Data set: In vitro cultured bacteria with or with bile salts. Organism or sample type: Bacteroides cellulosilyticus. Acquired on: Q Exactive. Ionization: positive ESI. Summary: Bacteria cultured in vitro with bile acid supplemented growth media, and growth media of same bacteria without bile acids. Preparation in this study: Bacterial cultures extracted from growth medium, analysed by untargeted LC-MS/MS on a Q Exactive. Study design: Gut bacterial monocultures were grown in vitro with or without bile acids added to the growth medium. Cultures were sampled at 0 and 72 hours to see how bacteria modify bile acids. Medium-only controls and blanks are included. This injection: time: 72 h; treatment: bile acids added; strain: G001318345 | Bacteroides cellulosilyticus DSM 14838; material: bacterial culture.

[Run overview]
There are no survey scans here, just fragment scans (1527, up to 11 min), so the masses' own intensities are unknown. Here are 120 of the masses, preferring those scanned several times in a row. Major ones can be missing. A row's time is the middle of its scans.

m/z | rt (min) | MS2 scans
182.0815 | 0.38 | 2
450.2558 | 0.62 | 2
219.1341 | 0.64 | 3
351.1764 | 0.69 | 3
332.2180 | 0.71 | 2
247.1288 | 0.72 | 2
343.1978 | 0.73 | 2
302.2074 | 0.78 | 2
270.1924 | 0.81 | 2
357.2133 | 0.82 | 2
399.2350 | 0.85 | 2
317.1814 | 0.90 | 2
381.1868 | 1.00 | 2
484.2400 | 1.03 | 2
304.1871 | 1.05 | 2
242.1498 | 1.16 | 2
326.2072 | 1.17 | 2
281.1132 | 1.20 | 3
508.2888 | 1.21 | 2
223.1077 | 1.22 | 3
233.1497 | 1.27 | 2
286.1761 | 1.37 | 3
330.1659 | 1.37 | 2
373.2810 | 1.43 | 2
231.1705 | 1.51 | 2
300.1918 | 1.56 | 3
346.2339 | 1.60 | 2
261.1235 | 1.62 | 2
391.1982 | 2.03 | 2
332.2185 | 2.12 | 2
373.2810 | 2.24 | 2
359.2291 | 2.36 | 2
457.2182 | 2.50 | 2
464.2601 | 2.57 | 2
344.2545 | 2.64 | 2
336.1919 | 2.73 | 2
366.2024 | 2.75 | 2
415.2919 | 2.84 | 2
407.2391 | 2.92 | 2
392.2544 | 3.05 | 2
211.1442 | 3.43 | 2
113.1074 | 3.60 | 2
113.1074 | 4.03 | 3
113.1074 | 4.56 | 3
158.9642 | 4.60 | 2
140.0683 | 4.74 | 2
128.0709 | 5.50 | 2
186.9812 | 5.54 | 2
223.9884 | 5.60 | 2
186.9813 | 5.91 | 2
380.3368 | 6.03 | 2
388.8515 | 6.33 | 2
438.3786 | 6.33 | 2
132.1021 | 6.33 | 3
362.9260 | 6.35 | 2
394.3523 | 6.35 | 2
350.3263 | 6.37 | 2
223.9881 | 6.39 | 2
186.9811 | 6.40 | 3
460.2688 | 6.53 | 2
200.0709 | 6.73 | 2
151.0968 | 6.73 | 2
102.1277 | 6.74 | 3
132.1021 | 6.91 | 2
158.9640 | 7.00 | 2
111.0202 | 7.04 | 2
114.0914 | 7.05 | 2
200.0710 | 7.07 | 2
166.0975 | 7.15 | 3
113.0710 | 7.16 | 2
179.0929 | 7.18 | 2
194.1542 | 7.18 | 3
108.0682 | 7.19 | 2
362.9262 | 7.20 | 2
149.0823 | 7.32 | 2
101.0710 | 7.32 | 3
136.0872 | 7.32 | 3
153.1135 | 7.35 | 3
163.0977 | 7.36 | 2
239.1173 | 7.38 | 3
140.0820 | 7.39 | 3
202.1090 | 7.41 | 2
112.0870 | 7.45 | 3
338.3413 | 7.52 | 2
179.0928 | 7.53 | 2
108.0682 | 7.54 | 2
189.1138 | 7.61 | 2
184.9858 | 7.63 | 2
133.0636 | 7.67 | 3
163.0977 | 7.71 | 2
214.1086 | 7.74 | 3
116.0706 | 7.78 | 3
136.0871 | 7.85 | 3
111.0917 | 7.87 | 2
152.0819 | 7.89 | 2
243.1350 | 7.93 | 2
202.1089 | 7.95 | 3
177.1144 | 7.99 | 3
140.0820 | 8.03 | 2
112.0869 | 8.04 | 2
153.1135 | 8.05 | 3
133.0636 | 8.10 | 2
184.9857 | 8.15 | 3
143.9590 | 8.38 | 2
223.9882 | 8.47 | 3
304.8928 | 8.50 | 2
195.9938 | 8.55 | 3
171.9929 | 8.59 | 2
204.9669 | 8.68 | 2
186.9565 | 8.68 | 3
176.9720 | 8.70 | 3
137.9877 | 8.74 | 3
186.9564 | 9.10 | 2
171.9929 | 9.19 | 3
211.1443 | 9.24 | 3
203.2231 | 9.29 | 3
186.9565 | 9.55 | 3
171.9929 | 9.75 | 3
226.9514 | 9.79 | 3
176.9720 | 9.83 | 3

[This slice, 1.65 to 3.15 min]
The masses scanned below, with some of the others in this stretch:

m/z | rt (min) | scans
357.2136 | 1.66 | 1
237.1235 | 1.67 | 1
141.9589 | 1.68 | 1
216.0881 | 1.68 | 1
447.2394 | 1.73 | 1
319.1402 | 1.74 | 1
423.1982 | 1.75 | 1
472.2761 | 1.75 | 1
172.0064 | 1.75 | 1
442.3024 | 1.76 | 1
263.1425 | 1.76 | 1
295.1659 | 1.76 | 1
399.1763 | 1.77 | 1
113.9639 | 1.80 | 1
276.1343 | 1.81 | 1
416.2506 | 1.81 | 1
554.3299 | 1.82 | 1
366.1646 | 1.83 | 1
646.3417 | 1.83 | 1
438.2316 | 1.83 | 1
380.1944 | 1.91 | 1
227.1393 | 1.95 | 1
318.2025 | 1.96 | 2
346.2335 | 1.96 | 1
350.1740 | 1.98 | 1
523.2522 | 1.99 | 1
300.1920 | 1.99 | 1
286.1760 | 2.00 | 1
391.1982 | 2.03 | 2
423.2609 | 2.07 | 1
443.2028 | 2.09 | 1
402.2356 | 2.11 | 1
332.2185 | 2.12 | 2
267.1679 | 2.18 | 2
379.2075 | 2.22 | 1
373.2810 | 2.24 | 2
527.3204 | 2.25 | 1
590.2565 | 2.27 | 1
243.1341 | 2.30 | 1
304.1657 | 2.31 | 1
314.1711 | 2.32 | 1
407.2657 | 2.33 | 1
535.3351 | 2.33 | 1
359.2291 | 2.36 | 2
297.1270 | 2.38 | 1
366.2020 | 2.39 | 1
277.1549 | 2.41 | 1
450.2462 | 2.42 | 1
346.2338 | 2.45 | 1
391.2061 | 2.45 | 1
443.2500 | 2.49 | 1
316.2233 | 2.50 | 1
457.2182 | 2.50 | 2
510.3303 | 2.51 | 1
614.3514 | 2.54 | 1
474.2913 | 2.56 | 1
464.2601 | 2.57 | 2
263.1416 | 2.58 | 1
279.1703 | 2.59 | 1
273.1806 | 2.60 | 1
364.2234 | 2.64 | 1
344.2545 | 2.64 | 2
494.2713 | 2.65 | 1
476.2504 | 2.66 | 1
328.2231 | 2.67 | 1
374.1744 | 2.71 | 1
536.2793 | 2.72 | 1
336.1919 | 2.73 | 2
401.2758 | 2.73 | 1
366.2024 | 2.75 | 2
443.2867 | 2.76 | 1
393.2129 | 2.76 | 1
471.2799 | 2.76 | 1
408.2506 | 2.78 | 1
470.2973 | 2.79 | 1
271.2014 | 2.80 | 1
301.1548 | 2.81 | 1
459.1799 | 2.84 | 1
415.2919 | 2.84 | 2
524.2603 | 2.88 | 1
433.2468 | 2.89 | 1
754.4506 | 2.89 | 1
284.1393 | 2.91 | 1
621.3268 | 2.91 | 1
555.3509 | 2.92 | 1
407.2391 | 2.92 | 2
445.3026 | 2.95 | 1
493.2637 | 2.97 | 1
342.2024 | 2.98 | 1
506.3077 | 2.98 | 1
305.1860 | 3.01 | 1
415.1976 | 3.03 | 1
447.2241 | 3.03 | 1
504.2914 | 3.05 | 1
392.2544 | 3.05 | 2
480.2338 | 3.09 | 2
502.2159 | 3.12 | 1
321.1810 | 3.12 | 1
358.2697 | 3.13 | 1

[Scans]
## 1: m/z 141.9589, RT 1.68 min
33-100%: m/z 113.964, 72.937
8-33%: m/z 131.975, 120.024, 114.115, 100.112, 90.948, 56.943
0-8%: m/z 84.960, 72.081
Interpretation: Likely inorganic or metal-containing ion. Estimated probability 0.80.

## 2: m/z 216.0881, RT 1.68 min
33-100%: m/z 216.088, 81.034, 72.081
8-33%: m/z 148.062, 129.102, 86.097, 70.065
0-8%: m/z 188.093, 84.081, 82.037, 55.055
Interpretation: [M+H]+ of C10H9N5O; best candidate, uncertain: kinetin, c1coc(CNc2[nH]cnc3ncnc2-3)c1. Estimated probability 0.64. Class: Imidazopyrimidines.
Ranked candidates for C10H9N5O [M+H]+:
kinetin, c1coc(CNc2[nH]cnc3ncnc2-3)c1, p=64%
N-(furan-2-ylmethyl)-6,9-dihydropurin-8-imine, C1=NCC2=NC(=NCc3ccco3)NC2=N1, p=6%
none of these, p=30%
Fragment ions:
55.055 C4H7+
81.034 C5H5O+
148.062 C6H6N5+ (C4H4O lost)
188.093 C9H10N5+ (CO lost)
216.088 precursor

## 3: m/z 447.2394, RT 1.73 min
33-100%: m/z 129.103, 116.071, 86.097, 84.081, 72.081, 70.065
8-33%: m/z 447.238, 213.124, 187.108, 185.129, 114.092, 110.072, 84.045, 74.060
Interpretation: Ranked ion formulas (unconfirmed): C26H31N4O3+ 0.52. Top candidate: [M+H]+ of C26H30N4O3. If C26H31N4O3+: peaks explained: 213.124 C10H17N2O3+, 187.108 C8H15N2O3+, 185.129 C9H17N2O2+, 129.103 C6H13N2O+, 116.071 C5H10NO2+, 114.092 C6H12NO+, 110.072 C5H8N3+, 86.097 C5H12N+, 84.081 C5H10N+, 84.045 C4H6NO+, 74.060 C3H8NO+, 72.081 C4H10N+, 70.065 C4H8N+. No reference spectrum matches.

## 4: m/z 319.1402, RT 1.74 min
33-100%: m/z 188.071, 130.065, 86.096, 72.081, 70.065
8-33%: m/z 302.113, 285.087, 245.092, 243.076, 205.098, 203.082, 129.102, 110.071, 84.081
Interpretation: Likely Asn-Trp, NC(=O)CC(N)C(=O)NC(Cc1c[nH]c2ccccc12)C(=O)O or a close isomer (C15H18N4O4, [M+H]+). Estimated probability 0.73. Class: Carboxylic acids and derivatives.
Fragment ions:
70.065 C4H8N+
72.081 C4H10N+
84.081 C5H10N+
86.096 C5H12N+
110.071 C5H8N3+
129.102 C6H13N2O+
130.065 C9H8N+
188.071 C11H10NO2+
203.082 C11H11N2O2+
205.098 C11H13N2O2+
243.076 C13H11N2O3+ (C2H8N2O lost)
245.092 C13H13N2O3+ (C2H6N2O lost)
302.113 C15H16N3O4+ (NH3 lost)

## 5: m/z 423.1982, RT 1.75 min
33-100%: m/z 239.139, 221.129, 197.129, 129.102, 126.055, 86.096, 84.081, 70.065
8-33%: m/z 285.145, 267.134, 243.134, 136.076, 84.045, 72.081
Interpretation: C17H31N2O10+; most likely C17H30N2O10 as [M+H]+. No structure assigned. Estimated probability 0.76.
Fragment ions:
70.065 C4H8N+
72.081 C4H10N+
84.045 C4H6NO+
84.081 C5H10N+
86.096 C5H12N+
126.055 C6H8NO2+
129.102 C6H13N2O+
136.076 C8H10NO+
197.129 C10H17N2O2+
221.129 C12H17N2O2+
239.139 C12H19N2O3+
243.134 C11H19N2O4+
285.145 C13H21N2O5+

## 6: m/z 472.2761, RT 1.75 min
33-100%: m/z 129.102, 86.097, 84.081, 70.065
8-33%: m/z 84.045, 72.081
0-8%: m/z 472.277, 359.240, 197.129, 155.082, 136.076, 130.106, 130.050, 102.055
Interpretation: Best ion formula, uncertain: C21H38N5O7+. Estimated probability 0.54.
Fragment ions:
70.065 C4H8N+
72.081 C4H10N+
84.045 C4H6NO+
84.081 C5H10N+
86.097 C5H12N+
102.055 C4H8NO2+
129.102 C6H13N2O+
130.050 C5H8NO3+
136.076 C8H10NO+
155.082 C7H11N2O2+
197.129 C10H17N2O2+
472.277 precursor

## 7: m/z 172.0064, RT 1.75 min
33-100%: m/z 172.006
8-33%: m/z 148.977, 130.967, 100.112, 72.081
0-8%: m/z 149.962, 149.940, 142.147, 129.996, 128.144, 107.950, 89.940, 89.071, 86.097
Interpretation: Mass differences fit C2H2O to 129.996. No formula scored well. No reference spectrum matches.

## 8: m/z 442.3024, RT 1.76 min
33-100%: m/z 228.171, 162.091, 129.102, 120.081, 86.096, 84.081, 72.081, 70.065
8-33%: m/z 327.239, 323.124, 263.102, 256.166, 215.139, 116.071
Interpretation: C21H40N5O5+; most likely C21H39N5O5 as [M+H]+. No structure assigned. Estimated probability 0.97. Class: Carboxylic acids and derivatives.
Fragment ions:
70.065 C4H8N+
72.081 C4H10N+
84.081 C5H10N+
86.096 C5H12N+
116.071 C5H10NO2+
120.081 C8H10N+
129.102 C6H13N2O+
162.091 C10H12NO+
215.139 C10H19N2O3+
228.171 C11H22N3O2+
256.166 C12H22N3O3+
327.239 C16H31N4O3+

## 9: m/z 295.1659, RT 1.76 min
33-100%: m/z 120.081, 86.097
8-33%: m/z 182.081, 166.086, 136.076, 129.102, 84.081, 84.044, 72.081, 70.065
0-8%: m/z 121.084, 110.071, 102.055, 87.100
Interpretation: Likely H-Tyr-Leu-OH, CC(C)CC(NC(=O)C(N)Cc1ccc(O)cc1)C(=O)O or a close isomer (C15H22N2O4, [M+H]+). Estimated probability 0.75. Class: Carboxylic acids and derivatives.
Fragment ions:
70.065 C4H8N+
72.081 C4H10N+
84.044 C4H6NO+
84.081 C5H10N+
86.097 C5H12N+
102.055 C4H8NO2+
120.081 C8H10N+
129.102 C6H13N2O+
136.076 C8H10NO+
166.086 C9H12NO2+
182.081 C9H12NO3+

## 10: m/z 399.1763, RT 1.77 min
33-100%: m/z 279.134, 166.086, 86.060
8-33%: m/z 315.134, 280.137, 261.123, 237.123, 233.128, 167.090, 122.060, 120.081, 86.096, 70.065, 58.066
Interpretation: C18H27N2O8+; most likely C18H26N2O8 as [M+H]+. No structure assigned. Estimated probability 0.85.
Ranked candidates for C18H26N2O8 [M+H]+:
CC(NC1OC(CO)C(O)C(O)C1O)C(=O)NC(Cc1ccccc1)C(=O)O (in silico), p=12%
none of these, p=88%
Fragment ions:
58.066 C3H8N+
70.065 C4H8N+
86.060 C4H8NO+
86.096 C5H12N+
120.081 C8H10N+
122.060 C7H8NO+
166.086 C9H12NO2+
233.128 C13H17N2O2+
237.123 C12H17N2O3+
261.123 C14H17N2O3+
279.134 C14H19N2O4+
315.134 C17H19N2O4+

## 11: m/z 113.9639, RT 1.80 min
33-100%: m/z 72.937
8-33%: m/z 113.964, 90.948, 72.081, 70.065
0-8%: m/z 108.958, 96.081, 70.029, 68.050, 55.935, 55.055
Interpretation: Probably not a sample metabolite as such: iron adduct ion, FeC2H4NO+. Estimated probability 0.97.

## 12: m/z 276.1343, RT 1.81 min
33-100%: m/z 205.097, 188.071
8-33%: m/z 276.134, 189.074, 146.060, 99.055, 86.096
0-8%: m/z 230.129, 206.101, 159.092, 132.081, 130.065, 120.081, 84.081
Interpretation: Likely Alanyl-tryptophan, CC(N)C(=O)NC(Cc1c[nH]c2ccccc12)C(=O)O or a close isomer (C14H17N3O3, [M+H]+). Estimated probability 0.73. Class: Carboxylic acids and derivatives.
Fragment ions:
84.081 C5H10N+
86.096 C5H12N+
99.055 C4H7N2O+
120.081 C8H10N+
130.065 C9H8N+
132.081 C9H10N+
146.060 C9H8NO+
159.092 C10H11N2+
188.071 C11H10NO2+ (C3H8N2O lost)
205.097 C11H13N2O2+ (C3H5NO lost)
230.129 C13H16N3O+ (CH2O2 lost)
276.134 precursor

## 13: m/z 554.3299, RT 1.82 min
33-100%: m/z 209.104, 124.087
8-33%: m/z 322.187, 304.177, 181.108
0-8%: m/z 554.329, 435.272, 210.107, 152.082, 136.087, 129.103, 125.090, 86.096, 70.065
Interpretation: C25H44N7O7+; most likely C25H43N7O7 as [M+H]+. No structure assigned. Estimated probability 0.79. Class: Polypeptides.
Fragment ions:
70.065 C4H8N+
86.096 C5H12N+
124.087 C6H10N3+
129.103 C6H13N2O+
181.108 C8H13N4O+
209.104 C9H13N4O2+
554.329 precursor

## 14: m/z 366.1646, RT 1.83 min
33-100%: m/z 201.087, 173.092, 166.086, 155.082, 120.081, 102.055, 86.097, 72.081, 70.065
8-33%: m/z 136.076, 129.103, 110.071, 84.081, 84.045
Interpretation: [M+H]+ of C17H23N3O6; a weak lead is Glu-Ala-Phe, CC(NC(=O)C(N)CCC(=O)O)C(=O)NC(Cc1ccccc1)C(=O)O or something close to it. Estimated probability 0.52.
Ranked candidates for C17H23N3O6 [M+H]+:
Glu-Ala-Phe, CC(NC(=O)C(N)CCC(=O)O)C(=O)NC(Cc1ccccc1)C(=O)O, p=42%
none of these, p=58%
Fragment ions:
70.065 C4H8N+
72.081 C4H10N+
84.045 C4H6NO+
84.081 C5H10N+
86.097 C5H12N+
102.055 C4H8NO2+
110.071 C5H8N3+
120.081 C8H10N+
129.103 C6H13N2O+
136.076 C8H10NO+
155.082 C7H11N2O2+
166.086 C9H12NO2+
173.092 C7H13N2O3+
201.087 C8H13N2O4+

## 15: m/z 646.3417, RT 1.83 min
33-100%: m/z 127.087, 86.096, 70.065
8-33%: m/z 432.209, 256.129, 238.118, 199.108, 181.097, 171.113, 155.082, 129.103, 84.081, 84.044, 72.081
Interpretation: C27H48N7O11+; most likely C27H47N7O11 as [M+H]+. No structure assigned. Estimated probability 0.88. Class: Polypeptides.
Fragment ions:
70.065 C4H8N+
72.081 C4H10N+
84.044 C4H6NO+
84.081 C5H10N+
86.096 C5H12N+
127.087 C6H11N2O+
129.103 C6H13N2O+
155.082 C7H11N2O2+
171.113 C8H15N2O2+
181.097 C9H13N2O2+
199.108 C9H15N2O3+
238.118 C11H16N3O3+
256.129 C11H18N3O4+
432.209 C17H30N5O8+

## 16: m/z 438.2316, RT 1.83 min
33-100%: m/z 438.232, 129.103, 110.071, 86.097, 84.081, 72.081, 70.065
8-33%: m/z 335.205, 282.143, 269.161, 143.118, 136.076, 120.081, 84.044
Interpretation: C18H33N5NaO6+; most likely C18H33N5O6 as [M+Na]+. No structure assigned. Estimated probability 0.76.
Fragment ions:
70.065 C4H8N+
72.081 C4H10N+
84.044 C4H6NO+
84.081 C5H10N+
86.097 C5H12N+
110.071 C5H8N3+
120.081 C8H10N+
129.103 C6H13N2O+
136.076 C8H10NO+
143.118 C7H15N2O+
269.161 C12H21N4O3+
282.143 C11H21N3NaO4+
335.205 C15H28N4NaO3+
438.232 precursor

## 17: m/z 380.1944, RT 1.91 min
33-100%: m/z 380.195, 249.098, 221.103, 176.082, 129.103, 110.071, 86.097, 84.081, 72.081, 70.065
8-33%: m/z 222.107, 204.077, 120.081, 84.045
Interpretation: Best ion formula, uncertain: C17H26N5O5+. Estimated probability 0.74.
Fragment ions:
70.065 C4H8N+
72.081 C4H10N+
84.045 C4H6NO+
84.081 C5H10N+
86.097 C5H12N+
110.071 C5H8N3+
120.081 C8H10N+
129.103 C6H13N2O+
176.082 C9H10N3O+
204.077 C10H10N3O2+
221.103 C10H13N4O2+
249.098 C11H13N4O3+
380.195 precursor

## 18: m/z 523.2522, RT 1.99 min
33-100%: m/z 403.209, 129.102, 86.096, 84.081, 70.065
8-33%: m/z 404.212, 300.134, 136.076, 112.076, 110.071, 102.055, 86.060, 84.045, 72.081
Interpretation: By mass alone: 136.076 C8H10NO+, 129.102 C6H13N2O+, 112.076 C6H10NO+, 110.071 C5H8N3+, 102.055 C4H8NO2+, 86.096 C5H12N+, 86.060 C4H8NO+, 84.081 C5H10N+, 84.045 C4H6NO+, 72.081 C4H10N+, 70.065 C4H8N+. No formula scored well. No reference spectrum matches.

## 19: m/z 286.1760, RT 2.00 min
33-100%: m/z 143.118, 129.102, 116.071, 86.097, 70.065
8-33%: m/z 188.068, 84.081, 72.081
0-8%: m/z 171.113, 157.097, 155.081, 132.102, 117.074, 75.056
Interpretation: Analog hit: Leucylproline | CC(C)CC(N)C(=O)N1CCCC1C(=O)O | [M+H]+ | delta +57.0215 | +C2H3NO. Likely C13H23N3O4, observed as [M+H]+. The formula is firmer than the structure.
Fragment ions:
70.065 C4H8N+
72.081 C4H10N+
84.081 C5H10N+
86.097 C5H12N+
116.071 C5H10NO2+
129.102 C6H13N2O+
132.102 C6H14NO2+
143.118 C7H15N2O+

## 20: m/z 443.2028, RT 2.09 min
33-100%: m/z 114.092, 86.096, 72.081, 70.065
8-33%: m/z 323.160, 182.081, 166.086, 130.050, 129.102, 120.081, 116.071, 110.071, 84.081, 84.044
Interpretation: By mass alone: 130.050 C5H8NO3+, 129.102 C6H13N2O+, 120.081 C8H10N+, 116.071 C5H10NO2+, 114.092 C6H12NO+, 110.071 C5H8N3+, 86.096 C5H12N+, 84.081 C5H10N+, 84.044 C4H6NO+, 72.081 C4H10N+, 70.065 C4H8N+. Ranked ion formulas (unconfirmed): C20H31N2O9+ 0.45. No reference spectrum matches.

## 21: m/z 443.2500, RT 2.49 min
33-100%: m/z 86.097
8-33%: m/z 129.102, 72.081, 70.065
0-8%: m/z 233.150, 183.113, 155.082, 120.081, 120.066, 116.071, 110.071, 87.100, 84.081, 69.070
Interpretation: Composition C20H35N4O7+; not identified further. This ion alone may not settle the call. Estimated probability 0.92.
Fragment ions:
70.065 C4H8N+
72.081 C4H10N+
84.081 C5H10N+
86.097 C5H12N+
120.066 C4H10NO3+
120.081 C8H10N+
129.102 C6H13N2O+
155.082 C7H11N2O2+
183.113 C9H15N2O2+
233.150 C10H21N2O4+

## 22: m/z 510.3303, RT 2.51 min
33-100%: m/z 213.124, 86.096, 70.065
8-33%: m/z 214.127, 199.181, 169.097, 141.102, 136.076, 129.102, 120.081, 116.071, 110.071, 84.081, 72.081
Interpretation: C25H44N5O6+; most likely C25H43N5O6 as [M+H]+. No structure assigned. Estimated probability 0.98. Class: Polypeptides.
Ranked candidates for C25H43N5O6 [M+H]+:
CC(C)CC(N)C(=O)NC(CC(C)C)C(=O)NC(C)C(=O)N1CCCC1C(=O)N1CCCC1C(=O)O (in silico), p=6%
CCC(C)C(N)C(=O)NC(C(=O)NC(C)C(=O)N1CCCC1C(=O)N1CCCC1C(=O)O)C(C)CC (in silico), p=3%
CCC(C)C(NC(=O)C(N)CC(C)C)C(=O)NC(C)C(=O)N1CCCC1C(=O)N1CCCC1C(=O)O (in silico), p=3%
none of these, p=88%
Fragment ions:
70.065 C4H8N+
72.081 C4H10N+
84.081 C5H10N+
86.096 C5H12N+
110.071 C5H8N3+
116.071 C5H10NO2+
120.081 C8H10N+
129.102 C6H13N2O+
136.076 C8H10NO+
141.102 C7H13N2O+
169.097 C8H13N2O2+
199.181 C11H23N2O+
213.124 C10H17N2O3+

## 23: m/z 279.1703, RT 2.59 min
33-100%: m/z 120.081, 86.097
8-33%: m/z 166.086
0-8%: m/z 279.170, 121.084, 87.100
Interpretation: Composition C15H23N2O3+; not identified further. Estimated probability 1.00. Class: Carboxylic acids and derivatives.
Fragment ions:
86.097 C5H12N+
120.081 C8H10N+
166.086 C9H12NO2+
279.170 precursor

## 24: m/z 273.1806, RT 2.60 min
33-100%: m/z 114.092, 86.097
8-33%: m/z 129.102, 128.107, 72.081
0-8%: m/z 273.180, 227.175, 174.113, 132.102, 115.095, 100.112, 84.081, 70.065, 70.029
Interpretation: Composition C13H25N2O4+; not identified further. Estimated probability 1.00. Class: Carboxylic acids and derivatives.
Fragment ions:
72.081 C4H10N+
84.081 C5H10N+
86.097 C5H12N+
100.112 C6H14N+
114.092 C6H12NO+
128.107 C7H14NO+
129.102 C6H13N2O+
174.113 C8H16NO3+ (C5H9NO lost)
227.175 C12H23N2O2+ (CH2O2 lost)
273.180 precursor

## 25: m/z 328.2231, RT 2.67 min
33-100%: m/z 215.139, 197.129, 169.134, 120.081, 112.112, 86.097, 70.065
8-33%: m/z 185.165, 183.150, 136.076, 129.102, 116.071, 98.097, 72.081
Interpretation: C16H30N3O4+; most likely C16H29N3O4 as [M+H]+. No structure assigned. Estimated probability 0.95.
Ranked candidates for C16H29N3O4 [M+H]+:
Pro-Val-Ile, CCC(C)C(NC(=O)C(NC(=O)C1CCCN1)C(C)C)C(=O)O, p=20%
none of these, p=80%
Fragment ions:
70.065 C4H8N+
72.081 C4H10N+
86.097 C5H12N+
98.097 C6H12N+
112.112 C7H14N+
116.071 C5H10NO2+
120.081 C8H10N+
129.102 C6H13N2O+
136.076 C8H10NO+
169.134 C9H17N2O+
183.150 C10H19N2O+
185.165 C10H21N2O+
197.129 C10H17N2O2+
215.139 C10H19N2O3+

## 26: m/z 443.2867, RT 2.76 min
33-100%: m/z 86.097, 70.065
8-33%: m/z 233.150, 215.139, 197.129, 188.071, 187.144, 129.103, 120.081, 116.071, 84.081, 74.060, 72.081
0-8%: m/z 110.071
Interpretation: C21H39N4O6+; most likely C21H38N4O6 as [M+H]+. No structure assigned. Estimated probability 0.98.
Fragment ions:
70.065 C4H8N+
72.081 C4H10N+
74.060 C3H8NO+
84.081 C5H10N+
86.097 C5H12N+
110.071 C5H8N3+
116.071 C5H10NO2+
120.081 C8H10N+
129.103 C6H13N2O+
187.144 C9H19N2O2+
188.071 C11H10NO2+
197.129 C10H17N2O2+
215.139 C10H19N2O3+
233.150 C10H21N2O4+

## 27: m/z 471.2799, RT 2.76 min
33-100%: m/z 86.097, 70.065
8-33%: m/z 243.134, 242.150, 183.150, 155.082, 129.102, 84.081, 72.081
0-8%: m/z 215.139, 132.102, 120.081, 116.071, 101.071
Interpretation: C22H39N4O7+; most likely C22H38N4O7 as [M+H]+. No structure assigned. Estimated probability 0.98.
Fragment ions:
70.065 C4H8N+
72.081 C4H10N+
84.081 C5H10N+
86.097 C5H12N+
101.071 C4H9N2O+
116.071 C5H10NO2+
120.081 C8H10N+
129.102 C6H13N2O+
132.102 C6H14NO2+
155.082 C7H11N2O2+
183.150 C10H19N2O+
215.139 C10H19N2O3+
242.150 C11H20N3O3+
243.134 C11H19N2O4+

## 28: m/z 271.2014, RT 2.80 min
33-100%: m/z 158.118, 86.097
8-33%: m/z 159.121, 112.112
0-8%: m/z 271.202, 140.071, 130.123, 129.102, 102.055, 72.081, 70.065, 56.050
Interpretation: C14H27N2O3+; most likely C14H26N2O3 as [M+H]+. No structure assigned. Estimated probability 0.97. Class: Carboxylic acids and derivatives.
Ranked candidates for C14H26N2O3 [M+H]+:
CC(C)CC(NC(C)C(=O)NC1CCCC1)C(=O)O, p=45%
CC(C)CC(NC(C)C(=O)N1CCCCC1)C(=O)O, p=19%
none of these, p=36%
Fragment ions:
86.097 C5H12N+
102.055 C4H8NO2+
112.112 C7H14N+
129.102 C6H13N2O+
130.123 C7H16NO+
140.071 C7H10NO2+
158.118 C8H16NO2+
271.202 precursor

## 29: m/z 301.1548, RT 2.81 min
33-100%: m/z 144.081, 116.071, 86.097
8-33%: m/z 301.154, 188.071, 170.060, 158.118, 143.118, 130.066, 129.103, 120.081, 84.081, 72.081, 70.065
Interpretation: Composition C17H21N2O3+; not identified further. Estimated probability 0.99.
Fragment ions:
70.065 C4H8N+
72.081 C4H10N+
84.081 C5H10N+
86.097 C5H12N+
116.071 C5H10NO2+
120.081 C8H10N+
129.103 C6H13N2O+
130.066 C9H8N+
143.118 C7H15N2O+
144.081 C10H10N+
158.118 C8H16NO2+
170.060 C11H8NO+
188.071 C11H10NO2+
301.154 precursor

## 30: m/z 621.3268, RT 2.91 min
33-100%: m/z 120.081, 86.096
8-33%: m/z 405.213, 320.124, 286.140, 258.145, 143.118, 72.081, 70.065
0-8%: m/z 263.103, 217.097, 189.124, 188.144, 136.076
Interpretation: C29H45N6O9+; most likely C29H44N6O9 as [M+H]+. No structure assigned. Estimated probability 0.98.
Fragment ions:
70.065 C4H8N+
72.081 C4H10N+
86.096 C5H12N+
120.081 C8H10N+
136.076 C8H10NO+
143.118 C7H15N2O+
188.144 C13H18N+
189.124 C8H17N2O3+
217.097 C12H13N2O2+
258.145 C11H20N3O4+
263.103 C13H15N2O4+
286.140 C12H20N3O5+
320.124 C15H18N3O5+

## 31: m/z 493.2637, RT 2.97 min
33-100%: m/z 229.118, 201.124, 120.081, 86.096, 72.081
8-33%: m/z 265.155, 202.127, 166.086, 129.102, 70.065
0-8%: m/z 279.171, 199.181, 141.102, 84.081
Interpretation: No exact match. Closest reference: Glu-Val-Phe, CC(C)C(NC(=O)C(N)CCC(=O)O)C(=O)NC(Cc1ccccc1)C(=O)O ([M+H]+ 394.1973), shifted by +99.0684 (+C5H9NO). So [M+H]+ of C24H36N4O7. The scaffold is a hypothesis.
Fragment ions:
70.065 C4H8N+
72.081 C4H10N+
84.081 C5H10N+
86.096 C5H12N+
120.081 C8H10N+
129.102 C6H13N2O+
166.086 C9H12NO2+
201.124 C9H17N2O3+
229.118 C10H17N2O4+
265.155 C14H21N2O3+

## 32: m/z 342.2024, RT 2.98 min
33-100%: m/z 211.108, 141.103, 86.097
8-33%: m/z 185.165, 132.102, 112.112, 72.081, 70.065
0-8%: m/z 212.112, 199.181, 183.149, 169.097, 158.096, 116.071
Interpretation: Best ion formula, uncertain: C16H28N3O5+. Estimated probability 0.82.
Fragment ions:
70.065 C4H8N+
72.081 C4H10N+
86.097 C5H12N+
112.112 C7H14N+
116.071 C5H10NO2+
132.102 C6H14NO2+
141.103 C7H13N2O+
158.096 C11H12N+
169.097 C8H13N2O2+
183.149 C10H19N2O+
185.165 C10H21N2O+
199.181 C11H23N2O+
211.108 C10H15N2O3+

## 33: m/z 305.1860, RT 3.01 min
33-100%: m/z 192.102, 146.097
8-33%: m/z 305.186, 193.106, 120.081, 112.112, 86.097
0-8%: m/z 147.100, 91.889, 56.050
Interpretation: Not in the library, but it fragments like H-Ile-Pro-OH (CCC(C)C(N)C(=O)N1CCCC1C(=O)O) offset by +76.0313 = +C6H4. Formula C17H24N2O3, [M+H]+. The link is tentative.
Fragment ions:
86.097 C5H12N+
146.097 C10H12N+
192.102 C11H14NO2+
305.186 precursor

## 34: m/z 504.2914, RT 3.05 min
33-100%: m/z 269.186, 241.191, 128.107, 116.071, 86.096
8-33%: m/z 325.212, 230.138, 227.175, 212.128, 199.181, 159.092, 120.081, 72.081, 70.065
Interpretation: C23H42N3O9+; most likely C23H41N3O9 as [M+H]+. No structure assigned. Estimated probability 0.93. Class: Carboxylic acids and derivatives.
Fragment ions:
70.065 C4H8N+
72.081 C4H10N+
86.096 C5H12N+
116.071 C5H10NO2+
120.081 C8H10N+
128.107 C7H14NO+
159.092 C10H11N2+
199.181 C11H23N2O+
212.128 C11H18NO3+
227.175 C12H23N2O2+
230.138 C11H20NO4+
241.191 C13H25N2O2+
269.186 C14H25N2O3+
325.212 C17H29N2O4+

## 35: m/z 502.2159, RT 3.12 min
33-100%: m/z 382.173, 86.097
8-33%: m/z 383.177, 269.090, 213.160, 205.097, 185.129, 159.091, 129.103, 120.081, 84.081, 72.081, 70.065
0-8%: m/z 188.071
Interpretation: C23H33N3NaO8+; most likely C23H33N3O8 as [M+Na]+. No structure assigned. Estimated probability 0.89. Class: Carboxylic acids and derivatives. This ion alone may not settle the call.
Fragment ions:
70.065 C4H8N+
72.081 C4H10N+
84.081 C5H10N+
86.097 C5H12N+
120.081 C8H10N+
129.103 C6H13N2O+
159.091 C10H11N2+
185.129 C9H17N2O2+
188.071 C11H10NO2+
205.097 C11H13N2O2+
213.160 C11H21N2O2+
269.090 C13H14N2NaO3+
382.173 C19H25N3NaO4+

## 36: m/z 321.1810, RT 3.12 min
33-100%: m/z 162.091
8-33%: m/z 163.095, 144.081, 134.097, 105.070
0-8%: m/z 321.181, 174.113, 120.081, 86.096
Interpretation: C17H25N2O4+; most likely C17H24N2O4 as [M+H]+. No structure assigned. Estimated probability 0.95. Class: Carboxylic acids and derivatives.
Fragment ions:
105.070 C8H9+
120.081 C8H10N+
134.097 C9H12N+
144.081 C10H10N+
162.091 C10H12NO+
174.113 C8H16NO3+
321.181 precursor

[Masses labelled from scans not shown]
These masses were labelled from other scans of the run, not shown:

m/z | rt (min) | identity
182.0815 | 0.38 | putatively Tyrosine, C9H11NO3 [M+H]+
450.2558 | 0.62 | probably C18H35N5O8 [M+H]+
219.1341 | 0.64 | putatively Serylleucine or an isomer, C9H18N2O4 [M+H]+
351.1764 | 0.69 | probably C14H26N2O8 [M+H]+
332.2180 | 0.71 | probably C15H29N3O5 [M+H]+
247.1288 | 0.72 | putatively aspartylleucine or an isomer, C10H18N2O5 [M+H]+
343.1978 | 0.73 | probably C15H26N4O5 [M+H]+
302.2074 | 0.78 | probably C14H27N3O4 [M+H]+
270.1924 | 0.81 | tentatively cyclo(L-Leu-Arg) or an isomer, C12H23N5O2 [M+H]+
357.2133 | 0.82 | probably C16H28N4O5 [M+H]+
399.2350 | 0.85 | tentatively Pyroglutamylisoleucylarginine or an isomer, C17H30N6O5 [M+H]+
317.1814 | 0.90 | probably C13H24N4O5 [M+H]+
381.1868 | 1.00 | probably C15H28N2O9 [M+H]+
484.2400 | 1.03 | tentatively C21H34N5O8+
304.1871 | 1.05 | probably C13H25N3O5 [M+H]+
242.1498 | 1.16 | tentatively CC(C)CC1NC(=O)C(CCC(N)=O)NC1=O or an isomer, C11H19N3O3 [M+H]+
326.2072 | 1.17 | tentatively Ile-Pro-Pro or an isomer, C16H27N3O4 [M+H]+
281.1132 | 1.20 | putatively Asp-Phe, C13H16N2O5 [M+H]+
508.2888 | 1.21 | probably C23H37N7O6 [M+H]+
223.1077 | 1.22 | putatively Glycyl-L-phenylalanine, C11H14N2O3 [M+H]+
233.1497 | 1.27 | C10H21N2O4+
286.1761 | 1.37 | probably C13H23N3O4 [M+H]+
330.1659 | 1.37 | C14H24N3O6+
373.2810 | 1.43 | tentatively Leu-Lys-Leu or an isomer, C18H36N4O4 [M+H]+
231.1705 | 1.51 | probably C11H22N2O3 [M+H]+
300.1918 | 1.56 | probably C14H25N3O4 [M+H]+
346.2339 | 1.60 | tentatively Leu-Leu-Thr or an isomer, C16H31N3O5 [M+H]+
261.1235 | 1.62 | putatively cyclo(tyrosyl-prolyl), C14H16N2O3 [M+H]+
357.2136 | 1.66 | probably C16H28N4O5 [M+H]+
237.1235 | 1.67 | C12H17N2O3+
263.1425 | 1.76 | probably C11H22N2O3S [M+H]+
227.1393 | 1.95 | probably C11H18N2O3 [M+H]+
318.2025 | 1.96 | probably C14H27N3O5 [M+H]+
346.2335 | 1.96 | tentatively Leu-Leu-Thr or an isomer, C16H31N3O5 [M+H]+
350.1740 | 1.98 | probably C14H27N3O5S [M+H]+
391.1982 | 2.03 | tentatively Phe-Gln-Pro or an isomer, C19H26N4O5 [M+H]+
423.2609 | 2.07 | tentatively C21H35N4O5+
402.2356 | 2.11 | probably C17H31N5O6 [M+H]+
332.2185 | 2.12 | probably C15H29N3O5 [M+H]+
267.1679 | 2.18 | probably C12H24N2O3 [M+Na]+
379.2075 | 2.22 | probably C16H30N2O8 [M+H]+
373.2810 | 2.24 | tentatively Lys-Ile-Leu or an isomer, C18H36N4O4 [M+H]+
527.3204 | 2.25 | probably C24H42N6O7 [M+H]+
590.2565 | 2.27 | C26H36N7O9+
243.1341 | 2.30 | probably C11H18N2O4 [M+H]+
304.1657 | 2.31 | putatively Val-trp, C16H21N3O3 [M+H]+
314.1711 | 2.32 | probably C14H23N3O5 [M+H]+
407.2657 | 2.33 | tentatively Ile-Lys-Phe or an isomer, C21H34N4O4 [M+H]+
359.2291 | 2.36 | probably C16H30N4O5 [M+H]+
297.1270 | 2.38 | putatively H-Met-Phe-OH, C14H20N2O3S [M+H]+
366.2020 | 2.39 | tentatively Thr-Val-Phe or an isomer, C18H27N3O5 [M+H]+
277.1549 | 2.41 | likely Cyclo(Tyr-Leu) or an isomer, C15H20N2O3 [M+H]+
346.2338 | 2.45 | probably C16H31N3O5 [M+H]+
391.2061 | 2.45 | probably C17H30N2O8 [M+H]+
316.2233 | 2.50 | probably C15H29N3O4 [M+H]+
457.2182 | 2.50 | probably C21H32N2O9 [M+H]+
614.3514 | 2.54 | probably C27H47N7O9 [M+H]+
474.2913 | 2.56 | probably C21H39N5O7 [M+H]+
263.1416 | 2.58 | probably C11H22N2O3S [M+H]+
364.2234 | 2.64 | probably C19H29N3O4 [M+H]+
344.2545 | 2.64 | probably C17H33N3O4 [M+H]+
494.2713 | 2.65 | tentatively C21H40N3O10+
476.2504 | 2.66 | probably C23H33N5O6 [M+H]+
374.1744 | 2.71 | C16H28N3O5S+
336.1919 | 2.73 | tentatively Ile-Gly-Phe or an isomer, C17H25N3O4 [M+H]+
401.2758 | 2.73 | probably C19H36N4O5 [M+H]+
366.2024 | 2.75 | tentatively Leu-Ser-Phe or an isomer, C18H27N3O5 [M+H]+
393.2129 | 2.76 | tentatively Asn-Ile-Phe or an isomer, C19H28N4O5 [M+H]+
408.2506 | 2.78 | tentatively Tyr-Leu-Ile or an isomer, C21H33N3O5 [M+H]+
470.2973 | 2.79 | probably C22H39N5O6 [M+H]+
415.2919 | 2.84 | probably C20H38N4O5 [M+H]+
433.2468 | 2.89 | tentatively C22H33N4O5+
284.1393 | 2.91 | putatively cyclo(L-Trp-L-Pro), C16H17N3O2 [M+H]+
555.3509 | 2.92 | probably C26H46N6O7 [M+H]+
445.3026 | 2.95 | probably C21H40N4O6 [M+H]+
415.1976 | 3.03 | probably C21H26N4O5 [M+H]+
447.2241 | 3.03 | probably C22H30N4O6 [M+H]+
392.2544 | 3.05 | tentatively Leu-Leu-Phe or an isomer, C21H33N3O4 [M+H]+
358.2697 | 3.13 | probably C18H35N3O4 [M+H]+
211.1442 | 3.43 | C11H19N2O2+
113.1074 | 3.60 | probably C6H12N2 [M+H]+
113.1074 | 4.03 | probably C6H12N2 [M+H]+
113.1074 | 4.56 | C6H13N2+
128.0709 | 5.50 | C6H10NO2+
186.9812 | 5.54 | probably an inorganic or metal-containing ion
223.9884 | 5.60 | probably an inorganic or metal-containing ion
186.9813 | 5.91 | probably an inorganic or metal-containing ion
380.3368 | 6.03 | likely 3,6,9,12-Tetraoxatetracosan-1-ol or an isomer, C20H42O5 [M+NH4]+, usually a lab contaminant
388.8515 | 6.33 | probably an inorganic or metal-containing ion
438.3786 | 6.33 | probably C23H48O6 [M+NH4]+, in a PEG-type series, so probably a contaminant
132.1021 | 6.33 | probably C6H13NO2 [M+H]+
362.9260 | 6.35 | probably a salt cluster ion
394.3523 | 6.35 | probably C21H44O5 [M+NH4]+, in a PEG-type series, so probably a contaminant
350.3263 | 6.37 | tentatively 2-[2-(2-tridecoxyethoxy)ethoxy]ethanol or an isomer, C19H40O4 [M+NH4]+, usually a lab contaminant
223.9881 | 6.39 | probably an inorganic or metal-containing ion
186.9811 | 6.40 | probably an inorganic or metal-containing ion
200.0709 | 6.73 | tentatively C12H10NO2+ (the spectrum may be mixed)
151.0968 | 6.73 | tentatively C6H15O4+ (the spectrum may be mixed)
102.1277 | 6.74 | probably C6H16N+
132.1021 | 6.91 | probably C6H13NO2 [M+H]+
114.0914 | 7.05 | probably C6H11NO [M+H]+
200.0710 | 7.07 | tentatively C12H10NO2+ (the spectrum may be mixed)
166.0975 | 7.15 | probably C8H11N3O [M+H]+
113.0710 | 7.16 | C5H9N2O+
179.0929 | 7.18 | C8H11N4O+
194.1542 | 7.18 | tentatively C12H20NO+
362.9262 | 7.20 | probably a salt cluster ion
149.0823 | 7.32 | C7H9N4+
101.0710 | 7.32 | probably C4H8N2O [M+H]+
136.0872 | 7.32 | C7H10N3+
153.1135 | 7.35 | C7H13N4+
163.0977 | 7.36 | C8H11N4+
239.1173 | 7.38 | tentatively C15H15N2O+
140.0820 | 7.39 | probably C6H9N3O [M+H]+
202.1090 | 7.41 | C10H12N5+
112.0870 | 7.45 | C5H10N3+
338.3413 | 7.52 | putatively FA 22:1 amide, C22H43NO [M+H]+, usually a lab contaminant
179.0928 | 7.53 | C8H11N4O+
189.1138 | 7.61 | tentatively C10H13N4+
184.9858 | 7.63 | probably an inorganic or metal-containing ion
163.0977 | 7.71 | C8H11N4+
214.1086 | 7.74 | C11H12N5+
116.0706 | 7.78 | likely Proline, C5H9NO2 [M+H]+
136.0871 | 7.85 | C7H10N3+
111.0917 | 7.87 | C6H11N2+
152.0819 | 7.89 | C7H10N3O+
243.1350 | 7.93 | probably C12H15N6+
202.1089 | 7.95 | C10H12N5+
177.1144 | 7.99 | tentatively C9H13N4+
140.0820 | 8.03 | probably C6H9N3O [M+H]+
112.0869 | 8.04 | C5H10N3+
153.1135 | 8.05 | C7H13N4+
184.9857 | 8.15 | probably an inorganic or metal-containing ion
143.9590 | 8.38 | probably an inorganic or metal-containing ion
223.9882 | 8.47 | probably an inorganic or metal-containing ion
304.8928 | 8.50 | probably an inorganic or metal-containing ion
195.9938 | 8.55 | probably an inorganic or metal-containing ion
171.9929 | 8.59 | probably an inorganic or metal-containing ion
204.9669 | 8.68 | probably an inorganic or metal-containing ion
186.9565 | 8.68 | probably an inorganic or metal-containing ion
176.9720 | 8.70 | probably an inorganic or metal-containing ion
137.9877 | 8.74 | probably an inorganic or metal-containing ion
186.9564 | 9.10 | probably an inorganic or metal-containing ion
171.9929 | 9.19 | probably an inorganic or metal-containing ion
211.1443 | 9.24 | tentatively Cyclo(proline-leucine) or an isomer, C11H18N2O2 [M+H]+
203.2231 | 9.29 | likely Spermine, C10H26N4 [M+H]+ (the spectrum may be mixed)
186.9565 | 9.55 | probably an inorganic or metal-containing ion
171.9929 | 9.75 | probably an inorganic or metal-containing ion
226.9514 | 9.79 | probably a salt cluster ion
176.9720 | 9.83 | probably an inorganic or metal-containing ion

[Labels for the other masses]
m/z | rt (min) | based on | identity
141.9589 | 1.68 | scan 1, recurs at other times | probably an inorganic or metal-containing ion (perhaps background, or a peak's tail)
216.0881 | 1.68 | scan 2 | tentatively kinetin, C10H9N5O [M+H]+
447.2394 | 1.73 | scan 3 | unknown
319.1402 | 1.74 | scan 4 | likely Asn-Trp or an isomer, C15H18N4O4 [M+H]+
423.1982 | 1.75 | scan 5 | probably C17H30N2O10 [M+H]+
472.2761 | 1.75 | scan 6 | tentatively C21H38N5O7+
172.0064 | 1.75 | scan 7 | unknown
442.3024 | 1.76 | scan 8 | probably C21H39N5O5 [M+H]+
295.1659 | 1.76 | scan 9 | likely H-Tyr-Leu-OH or an isomer, C15H22N2O4 [M+H]+
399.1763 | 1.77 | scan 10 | probably C18H26N2O8 [M+H]+
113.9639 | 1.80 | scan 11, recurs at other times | probably an iron adduct ion (perhaps background, or a peak's tail)
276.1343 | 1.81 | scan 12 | likely Alanyl-tryptophan or an isomer, C14H17N3O3 [M+H]+
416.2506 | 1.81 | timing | probably [M+H]+ of the molecule that gives 438.2316 (C18H33N5O6)
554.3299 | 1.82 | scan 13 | probably C25H43N7O7 [M+H]+
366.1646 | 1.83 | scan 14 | tentatively Glu-Ala-Phe or an isomer, C17H23N3O6 [M+H]+
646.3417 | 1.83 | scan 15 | probably C27H47N7O11 [M+H]+
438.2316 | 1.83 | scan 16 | probably C18H33N5O6 [M+Na]+
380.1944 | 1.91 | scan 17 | tentatively C17H26N5O5+
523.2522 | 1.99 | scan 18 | unknown
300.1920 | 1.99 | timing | probably [M+H-H2O]+ of the molecule that gives 318.2025 (C14H27N3O5)
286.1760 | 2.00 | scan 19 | probably C13H23N3O4 [M+H]+
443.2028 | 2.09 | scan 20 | unknown
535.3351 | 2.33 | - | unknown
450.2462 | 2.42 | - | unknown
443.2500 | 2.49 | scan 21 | probably C20H35N4O7+
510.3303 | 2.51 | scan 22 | probably C25H43N5O6 [M+H]+
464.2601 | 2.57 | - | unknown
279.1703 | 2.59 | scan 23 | C15H23N2O3+
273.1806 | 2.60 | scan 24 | C13H25N2O4+
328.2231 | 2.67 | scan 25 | probably C16H29N3O4 [M+H]+
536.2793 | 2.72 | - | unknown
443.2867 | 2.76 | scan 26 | probably C21H38N4O6 [M+H]+
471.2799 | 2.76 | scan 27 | probably C22H38N4O7 [M+H]+
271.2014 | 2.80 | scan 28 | probably C14H26N2O3 [M+H]+
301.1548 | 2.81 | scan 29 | C17H21N2O3+
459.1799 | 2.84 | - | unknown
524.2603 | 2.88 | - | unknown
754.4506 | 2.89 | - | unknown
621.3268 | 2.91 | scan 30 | probably C29H44N6O9 [M+H]+
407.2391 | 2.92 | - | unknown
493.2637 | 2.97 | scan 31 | probably C24H36N4O7 [M+H]+
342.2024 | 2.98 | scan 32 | tentatively C16H28N3O5+
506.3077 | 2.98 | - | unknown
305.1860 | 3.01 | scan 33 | probably C17H24N2O3 [M+H]+
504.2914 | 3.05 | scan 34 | probably C23H41N3O9 [M+H]+
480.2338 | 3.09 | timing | probably [M+H]+ of the molecule that gives 502.2159 (C23H33N3O8)
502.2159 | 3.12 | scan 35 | probably C23H33N3O8 [M+Na]+
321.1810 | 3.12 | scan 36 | probably C17H24N2O4 [M+H]+
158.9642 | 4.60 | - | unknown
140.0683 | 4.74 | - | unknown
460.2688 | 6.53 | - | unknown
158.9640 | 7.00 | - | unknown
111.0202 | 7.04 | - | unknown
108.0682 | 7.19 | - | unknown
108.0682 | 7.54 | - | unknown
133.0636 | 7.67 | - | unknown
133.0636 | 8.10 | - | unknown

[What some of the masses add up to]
- At 1.83 min, 2 masses probably come from one molecule, C18H33N5O6: 438.2316 [M+Na]+ and 416.2506 [M+H]+.
- At 1.96 min, 2 masses probably come from one molecule, C14H27N3O5: 318.2025 [M+H]+ and 300.1920 [M+H-H2O]+.
- At 3.12 min, 2 masses probably come from one molecule, C23H33N3O8: 502.2159 [M+Na]+ and 480.2338 [M+H]+.